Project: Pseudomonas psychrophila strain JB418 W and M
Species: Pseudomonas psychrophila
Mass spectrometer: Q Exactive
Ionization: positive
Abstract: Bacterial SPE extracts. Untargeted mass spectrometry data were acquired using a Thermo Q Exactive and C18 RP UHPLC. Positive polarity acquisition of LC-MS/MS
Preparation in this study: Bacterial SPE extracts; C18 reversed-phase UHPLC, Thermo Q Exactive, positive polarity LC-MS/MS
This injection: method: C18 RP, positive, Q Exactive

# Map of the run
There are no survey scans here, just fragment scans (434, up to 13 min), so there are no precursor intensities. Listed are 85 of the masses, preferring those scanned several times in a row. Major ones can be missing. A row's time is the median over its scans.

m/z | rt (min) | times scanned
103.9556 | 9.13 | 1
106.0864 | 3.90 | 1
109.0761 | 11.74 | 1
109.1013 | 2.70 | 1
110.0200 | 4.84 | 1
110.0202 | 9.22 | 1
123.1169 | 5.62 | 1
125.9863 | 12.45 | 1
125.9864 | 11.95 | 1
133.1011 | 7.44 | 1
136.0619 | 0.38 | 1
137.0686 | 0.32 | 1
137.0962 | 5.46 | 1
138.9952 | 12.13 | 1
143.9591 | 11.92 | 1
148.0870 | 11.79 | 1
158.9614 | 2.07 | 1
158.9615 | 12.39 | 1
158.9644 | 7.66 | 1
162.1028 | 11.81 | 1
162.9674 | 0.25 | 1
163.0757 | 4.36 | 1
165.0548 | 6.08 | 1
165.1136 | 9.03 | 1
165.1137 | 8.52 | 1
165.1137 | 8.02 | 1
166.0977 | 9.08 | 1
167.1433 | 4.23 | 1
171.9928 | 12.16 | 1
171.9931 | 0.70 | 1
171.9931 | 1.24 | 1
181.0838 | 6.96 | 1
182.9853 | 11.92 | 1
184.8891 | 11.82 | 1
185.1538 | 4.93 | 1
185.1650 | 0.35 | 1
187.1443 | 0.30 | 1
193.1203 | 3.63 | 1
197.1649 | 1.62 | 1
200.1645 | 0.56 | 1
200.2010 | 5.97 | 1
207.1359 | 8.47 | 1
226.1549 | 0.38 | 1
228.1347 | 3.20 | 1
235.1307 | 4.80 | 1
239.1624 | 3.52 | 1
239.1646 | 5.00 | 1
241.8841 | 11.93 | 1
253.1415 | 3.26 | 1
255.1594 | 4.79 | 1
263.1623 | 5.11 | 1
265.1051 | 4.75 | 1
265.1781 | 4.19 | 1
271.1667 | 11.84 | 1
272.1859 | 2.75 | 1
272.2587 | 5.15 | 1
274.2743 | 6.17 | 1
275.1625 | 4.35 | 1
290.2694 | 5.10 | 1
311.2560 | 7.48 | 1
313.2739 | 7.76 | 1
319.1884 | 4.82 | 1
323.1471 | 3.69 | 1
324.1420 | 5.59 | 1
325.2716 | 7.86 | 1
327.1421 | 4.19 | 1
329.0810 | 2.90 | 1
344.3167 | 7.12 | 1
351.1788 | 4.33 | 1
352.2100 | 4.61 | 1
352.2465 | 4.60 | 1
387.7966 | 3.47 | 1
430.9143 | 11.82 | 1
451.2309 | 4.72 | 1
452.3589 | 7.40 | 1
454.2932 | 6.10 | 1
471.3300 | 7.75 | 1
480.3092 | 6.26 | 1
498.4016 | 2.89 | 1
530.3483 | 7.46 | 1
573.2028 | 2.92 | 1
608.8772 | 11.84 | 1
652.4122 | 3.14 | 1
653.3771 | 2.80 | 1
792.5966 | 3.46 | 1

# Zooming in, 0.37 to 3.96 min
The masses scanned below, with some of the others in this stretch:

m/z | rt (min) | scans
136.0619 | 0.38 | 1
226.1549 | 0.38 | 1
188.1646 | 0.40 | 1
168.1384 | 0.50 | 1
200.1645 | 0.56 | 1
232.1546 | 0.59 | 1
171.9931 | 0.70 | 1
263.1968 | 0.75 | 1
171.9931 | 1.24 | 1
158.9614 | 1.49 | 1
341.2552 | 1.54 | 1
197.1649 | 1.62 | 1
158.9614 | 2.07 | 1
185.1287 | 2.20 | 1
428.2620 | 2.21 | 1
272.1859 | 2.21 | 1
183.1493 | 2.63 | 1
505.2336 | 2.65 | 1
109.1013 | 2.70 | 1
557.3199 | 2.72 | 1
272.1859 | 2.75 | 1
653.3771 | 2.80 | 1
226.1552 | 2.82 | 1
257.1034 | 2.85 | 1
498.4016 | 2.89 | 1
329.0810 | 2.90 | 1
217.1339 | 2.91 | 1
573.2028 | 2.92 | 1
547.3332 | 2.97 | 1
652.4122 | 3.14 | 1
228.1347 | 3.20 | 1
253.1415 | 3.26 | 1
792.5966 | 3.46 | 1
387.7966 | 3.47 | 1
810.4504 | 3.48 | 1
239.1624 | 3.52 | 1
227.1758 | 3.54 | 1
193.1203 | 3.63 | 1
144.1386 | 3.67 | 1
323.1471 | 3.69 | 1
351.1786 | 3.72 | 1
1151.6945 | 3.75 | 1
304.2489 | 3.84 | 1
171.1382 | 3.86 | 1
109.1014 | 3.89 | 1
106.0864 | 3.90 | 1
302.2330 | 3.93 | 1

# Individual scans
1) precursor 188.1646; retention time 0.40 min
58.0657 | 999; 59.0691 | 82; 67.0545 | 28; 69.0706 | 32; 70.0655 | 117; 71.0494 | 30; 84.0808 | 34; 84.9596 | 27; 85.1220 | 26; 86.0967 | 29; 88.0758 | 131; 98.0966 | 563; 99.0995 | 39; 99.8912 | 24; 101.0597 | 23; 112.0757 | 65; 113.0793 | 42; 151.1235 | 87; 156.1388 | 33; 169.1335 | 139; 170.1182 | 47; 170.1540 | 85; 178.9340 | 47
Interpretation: The ion is C10H22NO2+. Confidence 0.98.
Peak formulas, by exact mass:
- m/z 58.0657 C3H8N+
- m/z 70.0655 C4H8N+
- m/z 88.0758 C4H10NO+
- m/z 98.0966 C6H12N+ (C4H10O2 lost)
- m/z 170.1540 C10H20NO+ (H2O lost)

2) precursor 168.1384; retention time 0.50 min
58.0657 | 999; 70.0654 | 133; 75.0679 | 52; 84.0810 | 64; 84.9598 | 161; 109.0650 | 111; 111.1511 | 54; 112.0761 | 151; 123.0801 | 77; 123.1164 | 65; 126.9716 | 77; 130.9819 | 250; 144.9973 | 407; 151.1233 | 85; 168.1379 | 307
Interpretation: The ion is C10H18NO+. Confidence 0.99.
Peak formulas, by exact mass:
- m/z 58.0657 C3H8N+
- m/z 70.0654 C4H8N+ (C6H10O lost)
- m/z 84.0810 C5H10N+ (C5H8O lost)
- m/z 109.0650 C7H9O+ (C3H9N lost)
- m/z 112.0761 C6H10NO+ (C4H8 lost)
- m/z 123.0801 C8H11O+ (C2H7N lost)
- m/z 123.1164 C9H15+ (CH3NO lost)
- m/z 168.1379 C10H18NO+ precursor

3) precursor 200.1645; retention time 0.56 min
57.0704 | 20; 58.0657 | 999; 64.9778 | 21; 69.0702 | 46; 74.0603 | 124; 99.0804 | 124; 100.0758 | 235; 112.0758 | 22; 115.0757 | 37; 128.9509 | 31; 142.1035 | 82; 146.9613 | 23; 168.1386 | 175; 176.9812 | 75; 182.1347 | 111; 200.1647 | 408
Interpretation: The ion is C11H22NO2+. Confidence 0.99.
Peak formulas, by exact mass:
- m/z 58.0657 C3H8N+
- m/z 69.0702 C5H9+
- m/z 74.0603 C3H8NO+
- m/z 99.0804 C6H11O+
- m/z 100.0758 C5H10NO+
- m/z 168.1386 C10H18NO+ (CH4O lost)
- m/z 200.1647 C11H22NO2+ precursor

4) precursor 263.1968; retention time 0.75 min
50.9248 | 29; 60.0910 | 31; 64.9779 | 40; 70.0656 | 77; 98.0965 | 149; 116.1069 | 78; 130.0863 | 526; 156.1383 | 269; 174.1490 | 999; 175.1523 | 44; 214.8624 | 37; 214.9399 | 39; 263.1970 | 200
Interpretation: Likely formula C12H26N2O4 ([M+H]+, ion C12H27N2O4+). Confidence 0.97.
Peak formulas, by exact mass:
- m/z 70.0656 C4H8N+
- m/z 98.0965 C6H12N+
- m/z 116.1069 C6H14NO+
- m/z 130.0863 C6H12NO2+
- m/z 156.1383 C9H18NO+
- m/z 174.1490 C9H20NO2+ (C3H7NO2 lost)
- m/z 263.1970 C12H27N2O4+ precursor

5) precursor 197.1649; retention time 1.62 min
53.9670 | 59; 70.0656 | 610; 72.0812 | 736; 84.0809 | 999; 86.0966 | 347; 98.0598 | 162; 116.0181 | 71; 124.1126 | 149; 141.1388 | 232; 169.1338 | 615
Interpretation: The ion is C11H21N2O+. Confidence 0.98.
Peak formulas, by exact mass:
- m/z 70.0656 C4H8N+
- m/z 72.0812 C4H10N+
- m/z 84.0809 C5H10N+
- m/z 86.0966 C5H12N+
- m/z 98.0598 C5H8NO+ (C6H13N lost)
- m/z 124.1126 C8H14N+ (C3H7NO lost)
- m/z 141.1388 C8H17N2+ (C3H4O lost)
- m/z 169.1338 C9H17N2O+ (C2H4 lost)

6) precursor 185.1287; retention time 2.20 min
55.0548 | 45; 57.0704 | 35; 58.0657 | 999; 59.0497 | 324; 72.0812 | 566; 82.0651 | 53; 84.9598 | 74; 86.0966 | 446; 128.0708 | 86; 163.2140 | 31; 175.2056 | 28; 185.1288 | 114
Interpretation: The ion is C9H17N2O2+. Confidence 0.99.
Peak formulas, by exact mass:
- m/z 55.0548 C4H7+
- m/z 58.0657 C3H8N+
- m/z 59.0497 C3H7O+
- m/z 72.0812 C4H10N+
- m/z 82.0651 C5H8N+
- m/z 86.0966 C5H12N+ (C4H5NO2 lost)
- m/z 128.0708 C6H10NO2+ (C3H7N lost)
- m/z 185.1288 C9H17N2O2+ precursor

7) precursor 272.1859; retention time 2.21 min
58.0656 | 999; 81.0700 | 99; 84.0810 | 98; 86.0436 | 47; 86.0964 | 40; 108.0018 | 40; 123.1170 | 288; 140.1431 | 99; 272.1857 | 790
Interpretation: Likely formula C14H25NO4 ([M+H]+, ion C14H26NO4+). Confidence 0.97. Likely class: Fatty Acyls.
Structure candidates for C14H25NO4 [M+H]+, most likely first:
- 25% COC(=O)CCC(=O)OC1CC(C)(C)NC(C)(C)C1
- 23% CC1(C)CC(OC(=O)CCCC(=O)O)CC(C)(C)N1
- 4% CC(CC(=O)OC1CC(C)(C)NC(C)(C)C1)C(=O)O
- 48% not listed
Peak formulas, by exact mass:
- m/z 58.0656 C3H8N+
- m/z 81.0700 C6H9+
- m/z 84.0810 C5H10N+
- m/z 86.0964 C5H12N+
- m/z 123.1170 C9H15+
- m/z 140.1431 C9H18N+
- m/z 272.1857 C14H26NO4+ precursor

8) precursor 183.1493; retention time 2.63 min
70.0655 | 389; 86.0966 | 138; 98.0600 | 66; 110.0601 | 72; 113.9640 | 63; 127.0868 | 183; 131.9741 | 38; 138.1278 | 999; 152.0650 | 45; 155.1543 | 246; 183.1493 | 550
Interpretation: The ion is C10H19N2O+. Confidence 0.94.
Peak formulas, by exact mass:
- m/z 70.0655 C4H8N+
- m/z 86.0966 C5H12N+ (C5H7NO lost)
- m/z 98.0600 C5H8NO+ (C5H11N lost)
- m/z 110.0601 C6H8NO+ (C4H11N lost)
- m/z 127.0868 C6H11N2O+ (C4H8 lost)
- m/z 138.1278 C9H16N+ (CH3NO lost)
- m/z 155.1543 C9H19N2+ (CO lost)
- m/z 183.1493 C10H19N2O+ precursor

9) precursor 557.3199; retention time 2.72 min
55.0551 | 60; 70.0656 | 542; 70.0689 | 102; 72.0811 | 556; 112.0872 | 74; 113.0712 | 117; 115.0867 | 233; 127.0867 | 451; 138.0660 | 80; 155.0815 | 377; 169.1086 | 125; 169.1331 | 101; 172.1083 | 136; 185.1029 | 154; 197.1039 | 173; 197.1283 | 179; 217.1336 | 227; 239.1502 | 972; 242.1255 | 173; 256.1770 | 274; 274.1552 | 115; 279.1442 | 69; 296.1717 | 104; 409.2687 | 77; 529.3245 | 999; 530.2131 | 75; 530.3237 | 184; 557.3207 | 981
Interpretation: Likely formula C27H40N8O5 ([M+H]+, ion C27H41N8O5+). Confidence 0.98. Likely class: Carboxylic acids and derivatives.
Peak formulas, by exact mass:
- m/z 55.0551 C4H7+
- m/z 70.0656 C4H8N+
- m/z 72.0811 C4H10N+
- m/z 112.0872 C5H10N3+
- m/z 113.0712 C5H9N2O+
- m/z 115.0867 C5H11N2O+
- m/z 127.0867 C6H11N2O+
- m/z 138.0660 C6H8N3O+
- m/z 155.0815 C7H11N2O2+
- m/z 169.1086 C7H13N4O+
- m/z 169.1331 C9H17N2O+
- m/z 172.1083 C7H14N3O2+
- m/z 185.1029 C7H13N4O2+
- m/z 197.1039 C8H13N4O2+
- m/z 197.1283 C10H17N2O2+
- m/z 217.1336 C13H17N2O+
- m/z 239.1502 C11H19N4O2+
- m/z 242.1255 C9H16N5O3+
- m/z 256.1770 C11H22N5O2+
- m/z 274.1552 C15H20N3O2+
- m/z 296.1717 C13H22N5O3+
- m/z 529.3245 C26H41N8O4+ (CO lost)
- m/z 557.3207 C27H41N8O5+ precursor

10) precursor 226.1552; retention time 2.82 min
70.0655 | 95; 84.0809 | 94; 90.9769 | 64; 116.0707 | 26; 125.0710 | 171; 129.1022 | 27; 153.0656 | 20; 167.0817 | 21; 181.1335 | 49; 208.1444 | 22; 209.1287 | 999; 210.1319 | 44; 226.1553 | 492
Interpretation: The ion is C11H20N3O2+. Confidence 0.99. Likely class: Carboxylic acids and derivatives.
Peak formulas, by exact mass:
- m/z 70.0655 C4H8N+
- m/z 84.0809 C5H10N+
- m/z 125.0710 C6H9N2O+
- m/z 181.1335 C10H17N2O+ (CH3NO lost)
- m/z 209.1287 C11H17N2O2+ (NH3 lost)
- m/z 226.1553 C11H20N3O2+ precursor

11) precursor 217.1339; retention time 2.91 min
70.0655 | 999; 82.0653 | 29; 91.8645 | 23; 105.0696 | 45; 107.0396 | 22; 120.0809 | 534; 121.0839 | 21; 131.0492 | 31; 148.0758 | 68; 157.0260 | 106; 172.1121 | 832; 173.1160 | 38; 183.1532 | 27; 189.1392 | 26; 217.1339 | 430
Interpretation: Likely formula C13H16N2O ([M+H]+, ion C13H17N2O+). Confidence 0.75.
Peak formulas, by exact mass:
- m/z 70.0655 C4H8N+
- m/z 105.0696 C8H9+
- m/z 120.0809 C8H10N+ (C5H7NO lost)
- m/z 148.0758 C9H10NO+ (C4H7N lost)
- m/z 172.1121 C12H14N+ (CH3NO lost)
- m/z 217.1339 C13H17N2O+ precursor

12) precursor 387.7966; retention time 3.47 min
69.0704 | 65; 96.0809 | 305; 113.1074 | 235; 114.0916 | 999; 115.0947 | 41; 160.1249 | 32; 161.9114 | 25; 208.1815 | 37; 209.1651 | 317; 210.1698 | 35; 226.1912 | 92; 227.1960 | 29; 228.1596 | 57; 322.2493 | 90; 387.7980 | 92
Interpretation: Fragments with one fitting formula: 114.0916 C6H12NO+, 113.1074 C6H13N2+, 96.0809 C6H10N+, 69.0704 C5H9+. No formula scored well. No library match.

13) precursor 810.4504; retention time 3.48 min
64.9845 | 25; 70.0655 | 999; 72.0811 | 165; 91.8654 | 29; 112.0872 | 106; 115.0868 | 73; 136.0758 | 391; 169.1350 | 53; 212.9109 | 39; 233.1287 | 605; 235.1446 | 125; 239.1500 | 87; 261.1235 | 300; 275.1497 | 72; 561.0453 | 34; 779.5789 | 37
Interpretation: Likely formula C40H59N9O9 ([M+H]+, ion C40H60N9O9+). Confidence 0.93.
Structure candidates for C40H59N9O9 [M+H]+, most likely first:
- 10% CC(C)CC(NC(=O)C(Cc1ccc(O)cc1)NC(=O)C(CCCN=C(N)N)NC(=O)C(NC(=O)C(Cc1ccc(O)cc1)NC(=O)C1CCCN1)C(C)C)C(=O)O
- 90% not listed
Peak formulas, by exact mass:
- m/z 70.0655 C4H8N+
- m/z 72.0811 C4H10N+
- m/z 112.0872 C5H10N3+
- m/z 115.0868 C5H11N2O+
- m/z 136.0758 C8H10NO+
- m/z 233.1287 C13H17N2O2+
- m/z 235.1446 C13H19N2O2+
- m/z 261.1235 C14H17N2O3+

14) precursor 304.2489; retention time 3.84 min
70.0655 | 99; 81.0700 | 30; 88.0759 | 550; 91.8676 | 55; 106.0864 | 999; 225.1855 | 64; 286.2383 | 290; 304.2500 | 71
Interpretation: Likely formula C16H33NO4 ([M+H]+, ion C16H34NO4+). Confidence 0.99. Likely class: Fatty Acyls.
Structure candidates for C16H33NO4 [M+H]+, most likely first:
- 11% O=C(CCCCCCCCCCCO)N(CCO)CCO (in silico)
- 3% O=C(CCCCCCCCCCCO)OCCNCCO (in silico)
- 86% not listed
Peak formulas, by exact mass:
- m/z 70.0655 C4H8N+
- m/z 88.0759 C4H10NO+
- m/z 106.0864 C4H12NO2+
- m/z 225.1855 C14H25O2+
- m/z 286.2383 C16H32NO3+ (H2O lost)
- m/z 304.2500 C16H34NO4+ precursor

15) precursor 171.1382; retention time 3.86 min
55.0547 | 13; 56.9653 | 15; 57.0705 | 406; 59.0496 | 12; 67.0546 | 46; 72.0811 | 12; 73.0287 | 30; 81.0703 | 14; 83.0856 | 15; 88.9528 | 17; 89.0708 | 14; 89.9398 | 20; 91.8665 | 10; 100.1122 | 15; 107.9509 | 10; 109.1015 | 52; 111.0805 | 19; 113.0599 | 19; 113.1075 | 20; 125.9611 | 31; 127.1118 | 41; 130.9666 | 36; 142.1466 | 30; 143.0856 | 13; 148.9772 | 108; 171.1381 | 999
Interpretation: The ion is C10H19O2+. Possibly formed in the source. Confidence 1.00.
Peak formulas, by exact mass:
- m/z 57.0705 C4H9+
- m/z 67.0546 C5H7+
- m/z 73.0287 C3H5O2+ (C7H14 lost)
- m/z 109.1015 C8H13+ (C2H6O2 lost)
- m/z 111.0805 C7H11O+ (C3H8O lost)
- m/z 113.0599 C6H9O2+ (C4H10 lost)
- m/z 127.1118 C8H15O+ (C2H4O lost)
- m/z 171.1381 C10H19O2+ precursor

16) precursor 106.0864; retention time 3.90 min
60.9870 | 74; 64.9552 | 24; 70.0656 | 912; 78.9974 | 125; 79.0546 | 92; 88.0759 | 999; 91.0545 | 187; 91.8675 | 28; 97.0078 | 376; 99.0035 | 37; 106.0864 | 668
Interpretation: Likely Diethanolamine, OCCNCCO (C4H11NO2, [M+H]+). Confidence 0.81. Likely class: Organonitrogen compounds. This scan alone may not settle the call.
Structure candidates for C4H11NO2 [M+H]+, most likely first:
- 81% Diethanolamine, OCCNCCO
- 19% not listed
Peak formulas, by exact mass:
- m/z 70.0656 C4H8N+ (2 H2O lost)
- m/z 88.0759 C4H10NO+ (H2O lost)
- m/z 106.0864 C4H12NO2+ precursor

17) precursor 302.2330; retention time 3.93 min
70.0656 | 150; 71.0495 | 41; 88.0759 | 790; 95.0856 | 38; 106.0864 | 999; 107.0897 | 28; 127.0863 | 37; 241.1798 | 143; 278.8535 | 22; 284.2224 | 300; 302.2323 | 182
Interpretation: Level 3: related to the [M+H]+ ion of Lauryl diethanolamide, CCCCCCCCCCCC(=O)N(CCO)CCO, with +O -H2 (+13.9793 Da). (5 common, 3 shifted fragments) That gives C16H31NO4 ([M+H]+). Reads as CH2 oxidized to a carbonyl. Treat the relationship as a lead only.
Peak formulas, by exact mass:
- m/z 70.0656 C4H8N+
- m/z 71.0495 C4H7O+
- m/z 88.0759 C4H10NO+
- m/z 95.0856 C7H11+
- m/z 106.0864 C4H12NO2+
- m/z 241.1798 C14H25O3+ (C2H7NO lost)
- m/z 284.2224 C16H30NO3+ (H2O lost)
- m/z 302.2323 C16H32NO4+ precursor

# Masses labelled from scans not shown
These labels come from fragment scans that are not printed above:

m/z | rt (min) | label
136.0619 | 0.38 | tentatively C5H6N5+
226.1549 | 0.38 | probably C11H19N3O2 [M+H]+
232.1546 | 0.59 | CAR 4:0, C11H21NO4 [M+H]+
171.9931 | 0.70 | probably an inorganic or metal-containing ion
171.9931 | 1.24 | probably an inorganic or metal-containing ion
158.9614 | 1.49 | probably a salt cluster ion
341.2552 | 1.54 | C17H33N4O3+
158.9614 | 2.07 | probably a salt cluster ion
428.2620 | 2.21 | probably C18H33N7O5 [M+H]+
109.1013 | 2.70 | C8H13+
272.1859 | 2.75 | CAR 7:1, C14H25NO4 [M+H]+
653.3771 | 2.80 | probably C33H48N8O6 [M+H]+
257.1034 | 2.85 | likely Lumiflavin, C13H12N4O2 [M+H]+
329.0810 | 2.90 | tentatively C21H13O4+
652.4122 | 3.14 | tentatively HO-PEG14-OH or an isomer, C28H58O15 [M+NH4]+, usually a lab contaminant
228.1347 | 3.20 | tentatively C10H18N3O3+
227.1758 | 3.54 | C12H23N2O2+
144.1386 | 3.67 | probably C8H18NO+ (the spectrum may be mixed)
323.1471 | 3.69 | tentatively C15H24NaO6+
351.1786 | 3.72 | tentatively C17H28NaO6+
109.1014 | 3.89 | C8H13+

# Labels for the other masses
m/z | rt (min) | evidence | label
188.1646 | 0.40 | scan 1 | C10H22NO2+
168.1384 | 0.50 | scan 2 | C10H18NO+
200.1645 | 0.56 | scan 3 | C11H22NO2+
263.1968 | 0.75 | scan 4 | probably C12H26N2O4 [M+H]+
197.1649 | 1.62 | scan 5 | C11H21N2O+
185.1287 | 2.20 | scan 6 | C9H17N2O2+
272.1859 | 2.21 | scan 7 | probably C14H25NO4 [M+H]+
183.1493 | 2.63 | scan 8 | C10H19N2O+
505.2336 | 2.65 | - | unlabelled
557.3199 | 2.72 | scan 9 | probably C27H40N8O5 [M+H]+
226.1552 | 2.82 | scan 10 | C11H20N3O2+
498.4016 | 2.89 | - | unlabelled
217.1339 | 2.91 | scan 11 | probably C13H16N2O [M+H]+
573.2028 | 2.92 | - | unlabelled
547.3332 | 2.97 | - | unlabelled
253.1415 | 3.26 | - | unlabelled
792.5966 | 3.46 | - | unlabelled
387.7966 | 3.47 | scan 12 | unlabelled
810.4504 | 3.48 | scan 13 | probably C40H59N9O9 [M+H]+
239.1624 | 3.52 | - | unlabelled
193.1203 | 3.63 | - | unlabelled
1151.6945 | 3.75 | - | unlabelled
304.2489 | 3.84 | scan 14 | probably C16H33NO4 [M+H]+
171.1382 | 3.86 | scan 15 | C10H19O2+
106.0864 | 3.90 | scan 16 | likely Diethanolamine, C4H11NO2 [M+H]+, usually a lab contaminant
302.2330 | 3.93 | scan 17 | probably C16H31NO4 [M+H]+